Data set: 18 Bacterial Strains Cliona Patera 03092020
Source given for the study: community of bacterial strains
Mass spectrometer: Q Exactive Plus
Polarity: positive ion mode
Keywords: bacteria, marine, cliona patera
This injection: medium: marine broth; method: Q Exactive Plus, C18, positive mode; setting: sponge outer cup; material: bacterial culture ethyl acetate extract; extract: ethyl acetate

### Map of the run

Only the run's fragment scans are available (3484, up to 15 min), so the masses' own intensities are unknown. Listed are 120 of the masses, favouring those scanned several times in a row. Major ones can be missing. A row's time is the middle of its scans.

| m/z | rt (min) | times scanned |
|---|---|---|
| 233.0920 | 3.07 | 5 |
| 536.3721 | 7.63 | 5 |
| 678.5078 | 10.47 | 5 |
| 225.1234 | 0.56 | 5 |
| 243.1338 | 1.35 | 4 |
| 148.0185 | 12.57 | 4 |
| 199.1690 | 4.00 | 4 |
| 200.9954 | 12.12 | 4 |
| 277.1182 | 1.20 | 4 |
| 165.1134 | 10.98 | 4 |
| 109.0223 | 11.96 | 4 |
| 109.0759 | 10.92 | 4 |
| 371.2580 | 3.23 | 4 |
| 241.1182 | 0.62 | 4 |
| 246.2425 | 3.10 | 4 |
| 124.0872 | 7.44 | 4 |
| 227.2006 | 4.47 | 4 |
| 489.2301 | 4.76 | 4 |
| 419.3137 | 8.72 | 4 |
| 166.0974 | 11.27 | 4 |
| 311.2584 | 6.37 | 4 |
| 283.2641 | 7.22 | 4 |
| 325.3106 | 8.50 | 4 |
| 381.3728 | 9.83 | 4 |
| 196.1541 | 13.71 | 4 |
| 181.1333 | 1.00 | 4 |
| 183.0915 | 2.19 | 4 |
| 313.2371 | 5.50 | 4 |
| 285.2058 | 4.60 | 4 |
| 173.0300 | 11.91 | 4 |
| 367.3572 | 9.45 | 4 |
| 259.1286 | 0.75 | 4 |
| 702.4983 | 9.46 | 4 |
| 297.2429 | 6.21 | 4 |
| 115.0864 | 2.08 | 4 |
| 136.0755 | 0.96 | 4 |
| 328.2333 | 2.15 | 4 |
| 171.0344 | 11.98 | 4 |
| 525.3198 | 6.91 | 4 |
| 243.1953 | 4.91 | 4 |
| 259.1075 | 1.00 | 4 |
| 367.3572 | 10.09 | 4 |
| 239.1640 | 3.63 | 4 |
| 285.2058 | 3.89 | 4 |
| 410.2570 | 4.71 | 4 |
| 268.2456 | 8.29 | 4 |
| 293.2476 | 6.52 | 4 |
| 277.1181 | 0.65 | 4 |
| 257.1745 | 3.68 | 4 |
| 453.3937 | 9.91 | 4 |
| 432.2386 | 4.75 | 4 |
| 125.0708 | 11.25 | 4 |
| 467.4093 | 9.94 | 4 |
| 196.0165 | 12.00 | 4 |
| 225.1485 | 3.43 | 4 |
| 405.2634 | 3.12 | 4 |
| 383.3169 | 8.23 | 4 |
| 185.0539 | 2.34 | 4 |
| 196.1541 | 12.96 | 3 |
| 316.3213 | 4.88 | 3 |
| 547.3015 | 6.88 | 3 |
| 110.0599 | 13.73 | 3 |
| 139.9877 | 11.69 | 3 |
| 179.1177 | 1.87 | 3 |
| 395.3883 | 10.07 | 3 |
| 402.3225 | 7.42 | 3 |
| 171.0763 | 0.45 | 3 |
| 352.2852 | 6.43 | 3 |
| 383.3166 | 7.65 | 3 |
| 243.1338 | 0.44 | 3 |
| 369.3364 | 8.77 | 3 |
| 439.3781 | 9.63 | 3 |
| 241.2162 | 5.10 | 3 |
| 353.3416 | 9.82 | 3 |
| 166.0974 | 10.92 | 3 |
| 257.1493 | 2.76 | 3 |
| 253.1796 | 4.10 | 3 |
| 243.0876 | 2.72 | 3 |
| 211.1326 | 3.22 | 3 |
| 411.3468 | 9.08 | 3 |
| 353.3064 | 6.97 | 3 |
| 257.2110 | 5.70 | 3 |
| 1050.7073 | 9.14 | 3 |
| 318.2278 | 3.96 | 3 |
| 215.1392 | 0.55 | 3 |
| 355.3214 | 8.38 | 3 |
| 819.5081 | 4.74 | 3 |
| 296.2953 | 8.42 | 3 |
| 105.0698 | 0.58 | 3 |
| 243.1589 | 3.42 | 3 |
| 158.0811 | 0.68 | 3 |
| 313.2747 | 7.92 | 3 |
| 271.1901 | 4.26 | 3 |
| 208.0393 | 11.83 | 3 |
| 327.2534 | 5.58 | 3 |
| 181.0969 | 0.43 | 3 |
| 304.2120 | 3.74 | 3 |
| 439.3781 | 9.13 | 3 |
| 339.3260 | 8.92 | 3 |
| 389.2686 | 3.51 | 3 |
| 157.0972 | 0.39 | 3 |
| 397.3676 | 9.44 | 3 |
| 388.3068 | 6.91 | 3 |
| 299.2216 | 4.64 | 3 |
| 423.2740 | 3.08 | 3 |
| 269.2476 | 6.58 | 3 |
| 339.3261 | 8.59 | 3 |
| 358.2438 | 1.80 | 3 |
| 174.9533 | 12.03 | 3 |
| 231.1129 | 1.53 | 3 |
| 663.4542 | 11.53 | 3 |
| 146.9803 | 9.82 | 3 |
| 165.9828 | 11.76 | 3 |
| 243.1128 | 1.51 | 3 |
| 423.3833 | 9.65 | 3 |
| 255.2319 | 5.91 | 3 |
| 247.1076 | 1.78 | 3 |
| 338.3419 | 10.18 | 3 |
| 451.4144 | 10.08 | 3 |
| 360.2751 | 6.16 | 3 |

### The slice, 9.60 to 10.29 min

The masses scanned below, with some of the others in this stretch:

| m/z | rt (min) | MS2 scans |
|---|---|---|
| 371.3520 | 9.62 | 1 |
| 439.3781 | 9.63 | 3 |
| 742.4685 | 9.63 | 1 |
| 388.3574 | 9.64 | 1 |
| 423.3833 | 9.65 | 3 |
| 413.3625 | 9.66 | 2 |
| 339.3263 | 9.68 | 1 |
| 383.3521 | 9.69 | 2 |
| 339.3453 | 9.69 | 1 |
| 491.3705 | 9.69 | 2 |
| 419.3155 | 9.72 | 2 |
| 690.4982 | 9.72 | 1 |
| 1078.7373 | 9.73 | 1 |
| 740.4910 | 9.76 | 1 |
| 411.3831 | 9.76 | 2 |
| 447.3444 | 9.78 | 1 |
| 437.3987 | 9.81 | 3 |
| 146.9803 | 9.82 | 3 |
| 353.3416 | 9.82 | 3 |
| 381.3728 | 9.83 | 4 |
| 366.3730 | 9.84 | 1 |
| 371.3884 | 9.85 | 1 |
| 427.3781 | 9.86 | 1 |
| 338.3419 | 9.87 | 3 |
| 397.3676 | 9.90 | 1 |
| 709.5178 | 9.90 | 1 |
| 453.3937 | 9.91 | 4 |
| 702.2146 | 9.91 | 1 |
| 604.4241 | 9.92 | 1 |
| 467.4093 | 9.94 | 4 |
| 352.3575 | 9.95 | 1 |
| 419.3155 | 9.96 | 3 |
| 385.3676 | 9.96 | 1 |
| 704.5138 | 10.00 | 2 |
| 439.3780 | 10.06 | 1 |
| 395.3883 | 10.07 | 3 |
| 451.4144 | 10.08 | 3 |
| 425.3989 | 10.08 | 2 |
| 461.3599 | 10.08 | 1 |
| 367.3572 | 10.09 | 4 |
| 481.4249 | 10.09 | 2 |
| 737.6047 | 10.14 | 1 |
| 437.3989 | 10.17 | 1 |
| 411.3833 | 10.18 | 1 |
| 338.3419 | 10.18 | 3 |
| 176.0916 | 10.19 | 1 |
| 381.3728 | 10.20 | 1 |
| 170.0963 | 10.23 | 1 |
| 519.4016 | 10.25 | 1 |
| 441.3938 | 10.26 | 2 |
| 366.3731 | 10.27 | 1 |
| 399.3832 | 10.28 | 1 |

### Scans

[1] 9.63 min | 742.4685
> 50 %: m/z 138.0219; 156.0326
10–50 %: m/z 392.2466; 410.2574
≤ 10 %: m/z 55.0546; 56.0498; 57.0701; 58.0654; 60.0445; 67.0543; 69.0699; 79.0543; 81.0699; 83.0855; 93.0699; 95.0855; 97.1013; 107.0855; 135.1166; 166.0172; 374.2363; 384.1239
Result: Low-mass fragments fit 69.0699 C5H9+, 58.0654 C3H8N+, 56.0498 C3H6N+.

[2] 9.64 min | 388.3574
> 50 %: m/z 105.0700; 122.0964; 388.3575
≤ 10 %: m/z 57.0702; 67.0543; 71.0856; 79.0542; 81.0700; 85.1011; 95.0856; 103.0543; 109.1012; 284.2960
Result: [M+H]+ of C26H45NO; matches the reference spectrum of CCCCCCCCCCCCCCCCCC(=O)NCCc1ccccc1. Branching and double-bond position are not determined by this spectrum.
Assigned peaks: m/z 388.3575 precursor; m/z 284.2960 C18H38NO+ (C8H8 lost); m/z 122.0964 C8H12N+; m/z 109.1012 C8H13+; m/z 105.0700 C8H9+; m/z 103.0543 C8H7+; m/z 95.0856 C7H11+; m/z 85.1011 C6H13+; m/z 81.0700 C6H9+; m/z 79.0542 C6H7+; m/z 71.0856 C5H11+; m/z 67.0543 C5H7+; m/z 57.0702 C4H9+

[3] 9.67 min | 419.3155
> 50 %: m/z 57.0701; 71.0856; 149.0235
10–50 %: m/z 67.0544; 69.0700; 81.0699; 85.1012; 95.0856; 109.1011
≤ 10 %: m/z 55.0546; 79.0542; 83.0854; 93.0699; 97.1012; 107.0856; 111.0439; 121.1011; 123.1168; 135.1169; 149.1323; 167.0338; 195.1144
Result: Composition C26H43O4+; not identified further.
Assigned peaks: m/z 167.0338 C8H7O4+; m/z 149.1323 C11H17+; m/z 149.0235 C8H5O3+; m/z 135.1169 C10H15+; m/z 123.1168 C9H15+; m/z 111.0439 C6H7O2+; m/z 109.1011 C8H13+; m/z 107.0856 C8H11+; m/z 97.1012 C7H13+; m/z 95.0856 C7H11+; m/z 93.0699 C7H9+; m/z 85.1012 C6H13+; m/z 83.0854 C6H11+; m/z 81.0699 C6H9+; m/z 79.0542 C6H7+; m/z 71.0856 C5H11+; m/z 69.0700 C5H9+; m/z 67.0544 C5H7+; m/z 57.0701 C4H9+; m/z 55.0546 C4H7+

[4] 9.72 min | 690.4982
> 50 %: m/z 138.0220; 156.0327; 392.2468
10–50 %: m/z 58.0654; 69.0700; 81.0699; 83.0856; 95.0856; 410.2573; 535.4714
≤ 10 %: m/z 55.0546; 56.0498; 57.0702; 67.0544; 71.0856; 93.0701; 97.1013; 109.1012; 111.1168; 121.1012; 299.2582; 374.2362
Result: Low-mass fragments fit 109.1012 C8H13+, 97.1013 C7H13+, 95.0856 C7H11+, 83.0856 C6H11+, 81.0699 C6H9+, 69.0700 C5H9+, 67.0544 C5H7+, 58.0654 C3H8N+, 57.0702 C4H9+, 56.0498 C3H6N+, 55.0546 C4H7+.

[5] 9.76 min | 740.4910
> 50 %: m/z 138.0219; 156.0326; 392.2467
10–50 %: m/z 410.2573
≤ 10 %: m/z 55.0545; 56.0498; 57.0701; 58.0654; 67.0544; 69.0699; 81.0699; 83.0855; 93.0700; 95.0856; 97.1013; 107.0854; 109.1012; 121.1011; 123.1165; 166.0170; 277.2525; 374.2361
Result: Low-mass fragments fit 95.0856 C7H11+, 81.0699 C6H9+, 69.0699 C5H9+, 58.0654 C3H8N+, 56.0498 C3H6N+.

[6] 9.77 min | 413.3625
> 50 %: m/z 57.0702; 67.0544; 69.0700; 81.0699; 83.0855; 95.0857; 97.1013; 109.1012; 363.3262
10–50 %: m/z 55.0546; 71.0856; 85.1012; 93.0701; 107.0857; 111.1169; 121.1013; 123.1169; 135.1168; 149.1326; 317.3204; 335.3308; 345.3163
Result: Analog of MG 24:1; mass difference -28.0313, -C2H4. Likely C25H48O4, observed as [M+H]+. Suggests C2H4 fewer (chain two carbons shorter). The formula is firmer than the structure.
Assigned peaks: m/z 149.1326 C11H17+; m/z 135.1168 C10H15+; m/z 123.1169 C9H15+; m/z 111.1169 C8H15+; m/z 109.1012 C8H13+; m/z 107.0857 C8H11+; m/z 97.1013 C7H13+; m/z 95.0857 C7H11+; m/z 93.0701 C7H9+; m/z 85.1012 C6H13+; m/z 83.0855 C6H11+; m/z 81.0699 C6H9+; m/z 71.0856 C5H11+; m/z 69.0700 C5H9+; m/z 67.0544 C5H7+; m/z 57.0702 C4H9+; m/z 55.0546 C4H7+

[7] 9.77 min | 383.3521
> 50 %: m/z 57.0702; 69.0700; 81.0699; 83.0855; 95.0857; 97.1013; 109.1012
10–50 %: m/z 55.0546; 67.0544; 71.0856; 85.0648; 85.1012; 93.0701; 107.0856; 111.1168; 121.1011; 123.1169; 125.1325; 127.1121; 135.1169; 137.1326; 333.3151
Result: Ion C24H47O3+, likely [M+H]+ of C24H46O3; structure open.
Assigned peaks: m/z 333.3151 C23H41O+; m/z 137.1326 C10H17+; m/z 135.1169 C10H15+; m/z 127.1121 C8H15O+; m/z 125.1325 C9H17+; m/z 123.1169 C9H15+; m/z 111.1168 C8H15+; m/z 109.1012 C8H13+; m/z 107.0856 C8H11+; m/z 97.1013 C7H13+; m/z 95.0857 C7H11+; m/z 93.0701 C7H9+; m/z 85.1012 C6H13+; m/z 85.0648 C5H9O+; m/z 83.0855 C6H11+; m/z 81.0699 C6H9+; m/z 71.0856 C5H11+; m/z 69.0700 C5H9+; m/z 67.0544 C5H7+; m/z 57.0702 C4H9+; m/z 55.0546 C4H7+

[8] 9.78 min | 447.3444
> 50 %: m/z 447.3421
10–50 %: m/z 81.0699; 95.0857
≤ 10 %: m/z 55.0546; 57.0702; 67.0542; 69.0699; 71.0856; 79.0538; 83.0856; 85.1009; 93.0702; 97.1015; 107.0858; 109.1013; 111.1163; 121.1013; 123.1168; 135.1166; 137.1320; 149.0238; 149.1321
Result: Best ion formula, uncertain: C26H48NaO4+.
Assigned peaks: m/z 447.3421 precursor; m/z 149.1321 C11H17+; m/z 137.1320 C10H17+; m/z 135.1166 C10H15+; m/z 123.1168 C9H15+; m/z 111.1163 C8H15+; m/z 109.1013 C8H13+; m/z 107.0858 C8H11+; m/z 97.1015 C7H13+; m/z 95.0857 C7H11+; m/z 93.0702 C7H9+; m/z 85.1009 C6H13+; m/z 83.0856 C6H11+; m/z 81.0699 C6H9+; m/z 79.0538 C6H7+; m/z 71.0856 C5H11+; m/z 69.0699 C5H9+; m/z 67.0542 C5H7+; m/z 57.0702 C4H9+; m/z 55.0546 C4H7+

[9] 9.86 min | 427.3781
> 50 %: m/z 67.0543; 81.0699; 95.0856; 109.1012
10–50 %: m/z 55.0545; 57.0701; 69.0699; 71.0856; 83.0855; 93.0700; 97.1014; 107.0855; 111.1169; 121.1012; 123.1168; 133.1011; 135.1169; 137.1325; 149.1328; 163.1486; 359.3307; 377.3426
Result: Ion C26H51O4+, likely [M+H]+ of C26H50O4; structure open.
Possible structures for C26H50O4 [M+H]+ (probability): Hexacosanedioate, O=C(O)CCCCCCCCCCCCCCCCCCCCCCCCC(=O)O (46%); something else (54%)
Assigned peaks: m/z 377.3426 C25H45O2+; m/z 359.3307 C25H43O+; m/z 163.1486 C12H19+; m/z 149.1328 C11H17+; m/z 137.1325 C10H17+; m/z 135.1169 C10H15+; m/z 133.1011 C10H13+; m/z 123.1168 C9H15+; m/z 111.1169 C8H15+; m/z 109.1012 C8H13+; m/z 107.0855 C8H11+; m/z 97.1014 C7H13+; m/z 95.0856 C7H11+; m/z 93.0700 C7H9+; m/z 83.0855 C6H11+; m/z 81.0699 C6H9+; m/z 71.0856 C5H11+; m/z 69.0699 C5H9+; m/z 67.0543 C5H7+; m/z 57.0701 C4H9+; m/z 55.0545 C4H7+

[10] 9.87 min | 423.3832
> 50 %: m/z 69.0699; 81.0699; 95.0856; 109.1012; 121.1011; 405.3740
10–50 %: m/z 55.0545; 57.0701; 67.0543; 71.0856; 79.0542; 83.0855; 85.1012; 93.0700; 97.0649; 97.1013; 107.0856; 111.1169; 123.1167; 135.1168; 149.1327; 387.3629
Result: Composition C27H51O3+; not identified further.
Assigned peaks: m/z 405.3740 C27H49O2+ (H2O lost); m/z 387.3629 C27H47O+ (2 H2O lost); m/z 149.1327 C11H17+; m/z 135.1168 C10H15+; m/z 123.1167 C9H15+; m/z 111.1169 C8H15+; m/z 109.1012 C8H13+; m/z 107.0856 C8H11+; m/z 97.1013 C7H13+; m/z 97.0649 C6H9O+; m/z 95.0856 C7H11+; m/z 93.0700 C7H9+; m/z 85.1012 C6H13+; m/z 83.0855 C6H11+; m/z 81.0699 C6H9+; m/z 79.0542 C6H7+; m/z 71.0856 C5H11+; m/z 69.0699 C5H9+; m/z 67.0543 C5H7+; m/z 57.0701 C4H9+; m/z 55.0545 C4H7+

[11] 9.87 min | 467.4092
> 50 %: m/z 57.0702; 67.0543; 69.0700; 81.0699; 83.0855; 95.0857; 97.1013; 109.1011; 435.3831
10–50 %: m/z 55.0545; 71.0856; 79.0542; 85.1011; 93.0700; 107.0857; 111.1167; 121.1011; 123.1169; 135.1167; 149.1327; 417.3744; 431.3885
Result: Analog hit: MG 24:1 | [M+H]+ | delta +26.0157 | +C2H2. That gives C29H54O4 ([M+H]+). Treat the relationship as a lead only.
Assigned peaks: m/z 149.1327 C11H17+; m/z 135.1167 C10H15+; m/z 123.1169 C9H15+; m/z 111.1167 C8H15+; m/z 109.1011 C8H13+; m/z 107.0857 C8H11+; m/z 97.1013 C7H13+; m/z 95.0857 C7H11+; m/z 93.0700 C7H9+; m/z 85.1011 C6H13+; m/z 83.0855 C6H11+; m/z 81.0699 C6H9+; m/z 79.0542 C6H7+; m/z 71.0856 C5H11+; m/z 69.0700 C5H9+; m/z 67.0543 C5H7+; m/z 57.0702 C4H9+; m/z 55.0545 C4H7+

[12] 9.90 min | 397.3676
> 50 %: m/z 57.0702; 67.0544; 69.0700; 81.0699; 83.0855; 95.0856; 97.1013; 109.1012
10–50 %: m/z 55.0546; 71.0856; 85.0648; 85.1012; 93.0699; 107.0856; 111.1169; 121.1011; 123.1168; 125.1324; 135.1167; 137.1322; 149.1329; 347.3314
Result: Composition C25H49O3+; not identified further.
Assigned peaks: m/z 347.3314 C24H43O+; m/z 149.1329 C11H17+; m/z 137.1322 C10H17+; m/z 135.1167 C10H15+; m/z 125.1324 C9H17+; m/z 123.1168 C9H15+; m/z 111.1169 C8H15+; m/z 109.1012 C8H13+; m/z 107.0856 C8H11+; m/z 97.1013 C7H13+; m/z 95.0856 C7H11+; m/z 93.0699 C7H9+; m/z 85.1012 C6H13+; m/z 85.0648 C5H9O+; m/z 83.0855 C6H11+; m/z 81.0699 C6H9+; m/z 71.0856 C5H11+; m/z 69.0700 C5H9+; m/z 67.0544 C5H7+; m/z 57.0702 C4H9+; m/z 55.0546 C4H7+

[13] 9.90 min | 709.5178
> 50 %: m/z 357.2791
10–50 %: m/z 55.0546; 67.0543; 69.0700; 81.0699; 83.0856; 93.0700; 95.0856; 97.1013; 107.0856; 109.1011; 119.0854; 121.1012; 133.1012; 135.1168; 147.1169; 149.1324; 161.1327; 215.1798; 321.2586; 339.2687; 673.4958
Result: Neutral losses: 2 H2O to 673.4958. Ranked ion formulas (unconfirmed): C41H74O7P+, score 0.65; C48H69O4+, score 0.32. The first would be C41H73O7P as [M+H]+. If C41H74O7P+: assigned ions: 673.4958 C41H70O5P+, 357.2791 C24H37O2+, 339.2687 C24H35O+, 321.2586 C24H33+, 215.1798 C16H23+, 161.1327 C12H17+, 149.1324 C11H17+, 147.1169 C11H15+, 135.1168 C10H15+, 133.1012 C10H13+, 119.0854 C9H11+, 109.1011 C8H13+, 107.0856 C8H11+, 97.1013 C7H13+, 95.0856 C7H11+, 93.0700 C7H9+, 83.0856 C6H11+, 81.0699 C6H9+, 69.0700 C5H9+, 67.0543 C5H7+, 55.0546 C4H7+.

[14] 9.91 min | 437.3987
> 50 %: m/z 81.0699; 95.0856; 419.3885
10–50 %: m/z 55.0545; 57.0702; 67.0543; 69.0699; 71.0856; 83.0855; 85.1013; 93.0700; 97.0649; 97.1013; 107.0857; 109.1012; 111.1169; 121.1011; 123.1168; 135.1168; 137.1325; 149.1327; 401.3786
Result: Composition C28H53O3+; not identified further.
Assigned peaks: m/z 419.3885 C28H51O2+ (H2O lost); m/z 401.3786 C28H49O+ (2 H2O lost); m/z 149.1327 C11H17+; m/z 137.1325 C10H17+; m/z 135.1168 C10H15+; m/z 123.1168 C9H15+; m/z 111.1169 C8H15+; m/z 109.1012 C8H13+; m/z 107.0857 C8H11+; m/z 97.1013 C7H13+; m/z 97.0649 C6H9O+; m/z 95.0856 C7H11+; m/z 93.0700 C7H9+; m/z 85.1013 C6H13+; m/z 83.0855 C6H11+; m/z 81.0699 C6H9+; m/z 71.0856 C5H11+; m/z 69.0699 C5H9+; m/z 67.0543 C5H7+; m/z 57.0702 C4H9+; m/z 55.0545 C4H7+

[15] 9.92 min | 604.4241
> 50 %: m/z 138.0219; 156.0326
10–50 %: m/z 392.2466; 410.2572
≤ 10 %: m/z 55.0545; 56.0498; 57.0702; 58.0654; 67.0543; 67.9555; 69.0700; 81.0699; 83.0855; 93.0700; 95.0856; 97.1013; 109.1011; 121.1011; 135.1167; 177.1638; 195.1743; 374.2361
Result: Low-mass fragments fit 95.0856 C7H11+, 81.0699 C6H9+, 69.0700 C5H9+, 58.0654 C3H8N+, 56.0498 C3H6N+.

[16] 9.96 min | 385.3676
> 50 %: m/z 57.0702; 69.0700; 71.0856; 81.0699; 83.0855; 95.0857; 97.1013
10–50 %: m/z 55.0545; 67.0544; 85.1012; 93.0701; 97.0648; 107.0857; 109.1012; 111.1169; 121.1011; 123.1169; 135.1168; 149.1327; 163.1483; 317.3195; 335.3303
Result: Ion C24H49O3+, likely [M+H]+ of C24H48O3; structure open.
Assigned peaks: m/z 335.3303 C23H43O+; m/z 317.3195 C23H41+; m/z 163.1483 C12H19+; m/z 149.1327 C11H17+; m/z 135.1168 C10H15+; m/z 123.1169 C9H15+; m/z 111.1169 C8H15+; m/z 109.1012 C8H13+; m/z 107.0857 C8H11+; m/z 97.1013 C7H13+; m/z 97.0648 C6H9O+; m/z 95.0857 C7H11+; m/z 93.0701 C7H9+; m/z 85.1012 C6H13+; m/z 83.0855 C6H11+; m/z 81.0699 C6H9+; m/z 71.0856 C5H11+; m/z 69.0700 C5H9+; m/z 67.0544 C5H7+; m/z 57.0702 C4H9+; m/z 55.0545 C4H7+

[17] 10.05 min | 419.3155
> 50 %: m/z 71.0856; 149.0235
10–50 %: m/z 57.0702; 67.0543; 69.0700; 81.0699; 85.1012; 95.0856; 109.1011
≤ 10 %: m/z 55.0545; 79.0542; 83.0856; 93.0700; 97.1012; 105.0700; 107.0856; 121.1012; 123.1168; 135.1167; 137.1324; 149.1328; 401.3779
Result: Composition C26H43O4+; not identified further.
Assigned peaks: m/z 149.0235 C8H5O3+; m/z 137.1324 C10H17+; m/z 135.1167 C10H15+; m/z 123.1168 C9H15+; m/z 109.1011 C8H13+; m/z 107.0856 C8H11+; m/z 97.1012 C7H13+; m/z 95.0856 C7H11+; m/z 93.0700 C7H9+; m/z 85.1012 C6H13+; m/z 83.0856 C6H11+; m/z 81.0699 C6H9+; m/z 79.0542 C6H7+; m/z 71.0856 C5H11+; m/z 69.0700 C5H9+; m/z 67.0543 C5H7+; m/z 57.0702 C4H9+; m/z 55.0545 C4H7+

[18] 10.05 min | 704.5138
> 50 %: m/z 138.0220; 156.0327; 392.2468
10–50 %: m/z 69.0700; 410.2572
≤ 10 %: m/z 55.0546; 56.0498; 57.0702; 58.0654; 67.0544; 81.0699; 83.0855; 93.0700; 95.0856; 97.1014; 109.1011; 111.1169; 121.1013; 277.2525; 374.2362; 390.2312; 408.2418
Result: Low-mass fragments fit 97.1014 C7H13+, 95.0856 C7H11+, 83.0855 C6H11+, 81.0699 C6H9+, 69.0700 C5H9+, 67.0544 C5H7+, 58.0654 C3H8N+, 56.0498 C3H6N+, 55.0546 C4H7+.

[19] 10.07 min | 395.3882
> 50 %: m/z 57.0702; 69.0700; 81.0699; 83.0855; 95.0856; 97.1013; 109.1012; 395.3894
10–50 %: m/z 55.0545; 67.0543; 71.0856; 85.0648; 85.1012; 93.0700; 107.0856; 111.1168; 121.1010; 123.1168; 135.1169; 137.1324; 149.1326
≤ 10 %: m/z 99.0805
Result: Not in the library, but it fragments like FA 22:1 offset by +56.0626 = +C4H8. Ion C26H51O2+, neutral C26H50O2. Most simply C4H8 more (longer chain), position undetermined.
Assigned peaks: m/z 395.3894 precursor; m/z 149.1326 C11H17+; m/z 137.1324 C10H17+; m/z 135.1169 C10H15+; m/z 123.1168 C9H15+; m/z 111.1168 C8H15+; m/z 109.1012 C8H13+; m/z 107.0856 C8H11+; m/z 99.0805 C6H11O+; m/z 97.1013 C7H13+; m/z 95.0856 C7H11+; m/z 93.0700 C7H9+; m/z 85.1012 C6H13+; m/z 85.0648 C5H9O+; m/z 83.0855 C6H11+; m/z 81.0699 C6H9+; m/z 71.0856 C5H11+; m/z 69.0700 C5H9+; m/z 67.0543 C5H7+; m/z 57.0702 C4H9+; m/z 55.0545 C4H7+

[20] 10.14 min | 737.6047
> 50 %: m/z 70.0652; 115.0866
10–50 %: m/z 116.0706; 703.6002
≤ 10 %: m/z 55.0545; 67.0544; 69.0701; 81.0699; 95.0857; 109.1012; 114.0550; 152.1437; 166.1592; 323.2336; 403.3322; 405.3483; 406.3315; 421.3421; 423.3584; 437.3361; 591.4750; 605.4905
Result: Best ion formula, uncertain: C43H81N2O7+.
Possible structures for C43H80N2O7 [M+H]+ (probability): CCCCCCCCCCC=CCCCCCC(CCCCCCCC(=O)NCC(=O)NC(CO)C(=O)O)OC(=O)CCCCCCCCCCC (6%); CCCCC=CCCCCCCCC(=O)OC(CCCCCCCCCCCCCCC)CCCCCCCC(=O)NCC(=O)NC(CO)C(=O)O (4%); CCCCCCCCCC=CCCCCCCCCCC(=O)OC(CCCCCCCC)CCCCCCCC(=O)NCC(=O)NC(CO)C(=O)O (3%); something else (87%)
Assigned peaks: m/z 437.3361 C25H45N2O4+; m/z 423.3584 C25H47N2O3+; m/z 421.3421 C25H45N2O3+; m/z 406.3315 C25H44NO3+; m/z 405.3483 C25H45N2O2+; m/z 403.3322 C25H43N2O2+; m/z 323.2336 C18H31N2O3+; m/z 166.1592 C11H20N+; m/z 152.1437 C10H18N+; m/z 116.0706 C5H10NO2+; m/z 115.0866 C5H11N2O+; m/z 114.0550 C5H8NO2+; m/z 109.1012 C8H13+; m/z 95.0857 C7H11+; m/z 81.0699 C6H9+; m/z 70.0652 C4H8N+; m/z 69.0701 C5H9+; m/z 67.0544 C5H7+; m/z 55.0545 C4H7+

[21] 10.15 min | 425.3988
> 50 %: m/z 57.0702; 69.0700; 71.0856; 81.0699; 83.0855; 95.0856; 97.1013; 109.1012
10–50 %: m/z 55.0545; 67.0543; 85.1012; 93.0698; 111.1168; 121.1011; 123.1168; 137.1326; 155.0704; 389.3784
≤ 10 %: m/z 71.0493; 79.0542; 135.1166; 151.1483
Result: Ion C27H53O3+, likely [M+H]+ of C27H52O3; structure open.
Assigned peaks: m/z 389.3784 C27H49O+ (2 H2O lost); m/z 151.1483 C11H19+; m/z 137.1326 C10H17+; m/z 135.1166 C10H15+; m/z 123.1168 C9H15+; m/z 111.1168 C8H15+; m/z 109.1012 C8H13+; m/z 97.1013 C7H13+; m/z 95.0856 C7H11+; m/z 93.0698 C7H9+; m/z 85.1012 C6H13+; m/z 83.0855 C6H11+; m/z 81.0699 C6H9+; m/z 79.0542 C6H7+; m/z 71.0856 C5H11+; m/z 71.0493 C4H7O+; m/z 69.0700 C5H9+; m/z 67.0543 C5H7+; m/z 57.0702 C4H9+; m/z 55.0545 C4H7+

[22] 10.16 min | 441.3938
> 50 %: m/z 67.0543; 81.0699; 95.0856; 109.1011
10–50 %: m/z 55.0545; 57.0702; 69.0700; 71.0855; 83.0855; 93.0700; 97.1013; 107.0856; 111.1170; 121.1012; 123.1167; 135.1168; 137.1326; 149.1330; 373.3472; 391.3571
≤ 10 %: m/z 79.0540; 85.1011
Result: Ion C27H53O4+, likely [M+H]+ of C27H52O4; structure open.
Assigned peaks: m/z 391.3571 C26H47O2+; m/z 373.3472 C26H45O+; m/z 149.1330 C11H17+; m/z 137.1326 C10H17+; m/z 135.1168 C10H15+; m/z 123.1167 C9H15+; m/z 111.1170 C8H15+; m/z 109.1011 C8H13+; m/z 107.0856 C8H11+; m/z 97.1013 C7H13+; m/z 95.0856 C7H11+; m/z 93.0700 C7H9+; m/z 85.1011 C6H13+; m/z 83.0855 C6H11+; m/z 81.0699 C6H9+; m/z 79.0540 C6H7+; m/z 71.0855 C5H11+; m/z 69.0700 C5H9+; m/z 67.0543 C5H7+; m/z 57.0702 C4H9+; m/z 55.0545 C4H7+

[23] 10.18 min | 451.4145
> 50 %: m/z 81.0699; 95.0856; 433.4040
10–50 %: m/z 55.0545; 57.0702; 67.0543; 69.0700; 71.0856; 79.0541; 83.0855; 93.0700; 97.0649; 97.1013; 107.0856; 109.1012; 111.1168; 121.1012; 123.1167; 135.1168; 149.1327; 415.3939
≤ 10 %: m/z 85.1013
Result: Composition C29H55O3+; not identified further.
Assigned peaks: m/z 433.4040 C29H53O2+ (H2O lost); m/z 415.3939 C29H51O+ (2 H2O lost); m/z 149.1327 C11H17+; m/z 135.1168 C10H15+; m/z 123.1167 C9H15+; m/z 111.1168 C8H15+; m/z 109.1012 C8H13+; m/z 107.0856 C8H11+; m/z 97.1013 C7H13+; m/z 97.0649 C6H9O+; m/z 95.0856 C7H11+; m/z 93.0700 C7H9+; m/z 85.1013 C6H13+; m/z 83.0855 C6H11+; m/z 81.0699 C6H9+; m/z 79.0541 C6H7+; m/z 71.0856 C5H11+; m/z 69.0700 C5H9+; m/z 67.0543 C5H7+; m/z 57.0702 C4H9+; m/z 55.0545 C4H7+

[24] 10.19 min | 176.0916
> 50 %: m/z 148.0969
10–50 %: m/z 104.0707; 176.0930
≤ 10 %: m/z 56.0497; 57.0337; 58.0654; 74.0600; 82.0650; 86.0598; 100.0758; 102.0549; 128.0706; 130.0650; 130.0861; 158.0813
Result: Ion C7H14NO4+, likely [M+H]+ of C7H13NO4; structure open.
Possible structures for C7H13NO4 [M+H]+ (probability): O=C1OCCC1NCC(O)CO (in silico) (6%); O=C1OCCC1NC(CO)CO (in silico) (5%); 5,5-bis(hydroxymethyl)-3-methylmorpholin-2-one, CC1NC(CO)(CO)COC1=O (4%); something else (85%)
Assigned peaks: m/z 176.0930 precursor; m/z 158.0813 C7H12NO3+ (H2O lost); m/z 148.0969 C6H14NO3+ (CO lost); m/z 104.0707 C4H10NO2+ (C3H4O2 lost); m/z 57.0337 C3H5O+ (C4H9NO3 lost); m/z 56.0497 C3H6N+ (C4H8O4 lost)

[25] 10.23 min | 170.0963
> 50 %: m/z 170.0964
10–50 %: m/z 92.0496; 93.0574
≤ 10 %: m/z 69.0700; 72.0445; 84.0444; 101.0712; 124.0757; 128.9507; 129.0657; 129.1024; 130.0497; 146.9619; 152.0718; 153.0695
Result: Composition C12H12N+; not identified further.
Assigned peaks: m/z 170.0964 precursor; m/z 153.0695 C12H9+ (NH3 lost); m/z 93.0574 C6H7N+•; m/z 92.0496 C6H6N+ (C6H6 lost)

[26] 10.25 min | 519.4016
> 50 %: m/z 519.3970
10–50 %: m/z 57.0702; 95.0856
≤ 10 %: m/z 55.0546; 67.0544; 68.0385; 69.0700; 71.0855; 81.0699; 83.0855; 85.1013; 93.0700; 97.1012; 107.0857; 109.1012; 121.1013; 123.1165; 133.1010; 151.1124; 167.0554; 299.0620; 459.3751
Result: Low-mass fragments fit 151.1124 C10H15O+, 133.1010 C10H13+, 123.1165 C9H15+, 109.1012 C8H13+, 107.0857 C8H11+, 97.1012 C7H13+, 95.0856 C7H11+, 93.0700 C7H9+, 85.1013 C6H13+, 83.0855 C6H11+, 81.0699 C6H9+, 71.0855 C5H11+, 69.0700 C5H9+, 67.0544 C5H7+, 57.0702 C4H9+, 55.0546 C4H7+.

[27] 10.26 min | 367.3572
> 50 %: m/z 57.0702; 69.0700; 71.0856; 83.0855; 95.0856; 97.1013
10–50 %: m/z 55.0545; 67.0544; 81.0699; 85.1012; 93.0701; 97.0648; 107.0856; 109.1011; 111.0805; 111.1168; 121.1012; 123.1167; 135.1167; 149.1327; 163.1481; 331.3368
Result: Level 3: related to the [M+H-H2O]+ ion of 3-hydroxystearic acid, CCCCCCCCCCCCCCCC(O)CC(=O)O, with +C6H12 (+84.0939 Da). Ion formula C24H47O2+. Suggests C6H12 more (longer chain).
Assigned peaks: m/z 331.3368 C24H43+ (2 H2O lost); m/z 163.1481 C12H19+; m/z 149.1327 C11H17+; m/z 135.1167 C10H15+; m/z 123.1167 C9H15+; m/z 111.1168 C8H15+; m/z 111.0805 C7H11O+; m/z 109.1011 C8H13+; m/z 107.0856 C8H11+; m/z 97.1013 C7H13+; m/z 97.0648 C6H9O+; m/z 95.0856 C7H11+; m/z 93.0701 C7H9+; m/z 85.1012 C6H13+; m/z 83.0855 C6H11+; m/z 81.0699 C6H9+; m/z 71.0856 C5H11+; m/z 69.0700 C5H9+; m/z 67.0544 C5H7+; m/z 57.0702 C4H9+; m/z 55.0545 C4H7+

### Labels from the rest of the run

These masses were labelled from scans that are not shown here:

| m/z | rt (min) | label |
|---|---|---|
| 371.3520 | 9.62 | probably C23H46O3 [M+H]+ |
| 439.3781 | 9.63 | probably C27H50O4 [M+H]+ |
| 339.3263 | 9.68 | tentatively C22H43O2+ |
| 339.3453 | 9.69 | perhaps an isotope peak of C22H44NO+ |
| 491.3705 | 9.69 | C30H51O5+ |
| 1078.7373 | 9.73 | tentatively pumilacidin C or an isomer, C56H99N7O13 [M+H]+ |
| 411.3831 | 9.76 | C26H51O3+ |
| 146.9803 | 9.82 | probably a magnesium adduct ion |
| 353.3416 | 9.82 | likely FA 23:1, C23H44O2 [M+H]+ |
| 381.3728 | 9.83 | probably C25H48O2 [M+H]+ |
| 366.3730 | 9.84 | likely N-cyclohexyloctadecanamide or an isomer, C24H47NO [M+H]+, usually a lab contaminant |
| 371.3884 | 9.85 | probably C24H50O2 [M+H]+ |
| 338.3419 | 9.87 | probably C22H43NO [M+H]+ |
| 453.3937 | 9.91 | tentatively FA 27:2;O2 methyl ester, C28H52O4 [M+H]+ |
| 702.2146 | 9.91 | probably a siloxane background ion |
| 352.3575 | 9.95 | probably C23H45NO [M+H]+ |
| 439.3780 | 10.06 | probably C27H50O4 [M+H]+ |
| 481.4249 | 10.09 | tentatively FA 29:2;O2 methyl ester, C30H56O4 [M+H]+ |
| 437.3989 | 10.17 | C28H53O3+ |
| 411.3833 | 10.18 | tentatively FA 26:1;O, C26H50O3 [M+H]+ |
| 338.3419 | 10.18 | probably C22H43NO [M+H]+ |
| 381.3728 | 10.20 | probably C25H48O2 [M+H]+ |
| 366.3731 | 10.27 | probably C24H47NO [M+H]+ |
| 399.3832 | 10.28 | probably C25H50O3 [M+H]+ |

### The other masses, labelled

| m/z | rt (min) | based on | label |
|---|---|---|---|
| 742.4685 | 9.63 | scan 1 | unknown |
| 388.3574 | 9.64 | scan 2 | putatively CCCCCCCCCCCCCCCCCC(=O)NCCc1ccccc1 or an isomer, C26H45NO [M+H]+ |
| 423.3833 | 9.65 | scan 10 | C27H51O3+ |
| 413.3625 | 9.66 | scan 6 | probably C25H48O4 [M+H]+ |
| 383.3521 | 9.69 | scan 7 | probably C24H46O3 [M+H]+ |
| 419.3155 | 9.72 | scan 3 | C26H43O4+ |
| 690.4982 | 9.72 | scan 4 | unknown |
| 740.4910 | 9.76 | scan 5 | unknown |
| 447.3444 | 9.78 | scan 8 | tentatively C26H48NaO4+ |
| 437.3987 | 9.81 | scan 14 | C28H53O3+ |
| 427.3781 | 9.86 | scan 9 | probably C26H50O4 [M+H]+ |
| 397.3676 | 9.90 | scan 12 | C25H49O3+ |
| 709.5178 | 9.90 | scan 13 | unknown |
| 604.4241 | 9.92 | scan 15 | unknown |
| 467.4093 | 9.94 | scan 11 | probably C29H54O4 [M+H]+ |
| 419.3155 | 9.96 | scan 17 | C26H43O4+ |
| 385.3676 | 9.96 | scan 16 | probably C24H48O3 [M+H]+ |
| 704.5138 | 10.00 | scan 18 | unknown |
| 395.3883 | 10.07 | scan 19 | C26H51O2+ |
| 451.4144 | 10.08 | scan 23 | C29H55O3+ |
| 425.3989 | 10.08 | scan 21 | probably C27H52O3 [M+H]+ |
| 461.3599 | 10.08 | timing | probably [M+Na]+ of the molecule that gives 439.3780 (C27H50O4) |
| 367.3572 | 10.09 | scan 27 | C24H47O2+ |
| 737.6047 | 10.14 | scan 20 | tentatively C43H81N2O7+ |
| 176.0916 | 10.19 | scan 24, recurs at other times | probably C7H13NO4 [M+H]+ (perhaps background, or a peak's tail) |
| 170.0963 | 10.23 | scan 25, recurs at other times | C12H12N+ (perhaps background, or a peak's tail) |
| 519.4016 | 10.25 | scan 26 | unknown |
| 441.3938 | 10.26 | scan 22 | probably C27H52O4 [M+H]+ |

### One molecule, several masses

- At 10.06 min, 2 masses probably come from one molecule, C27H50O4: 439.3780 [M+H]+ and 461.3599 [M+Na]+.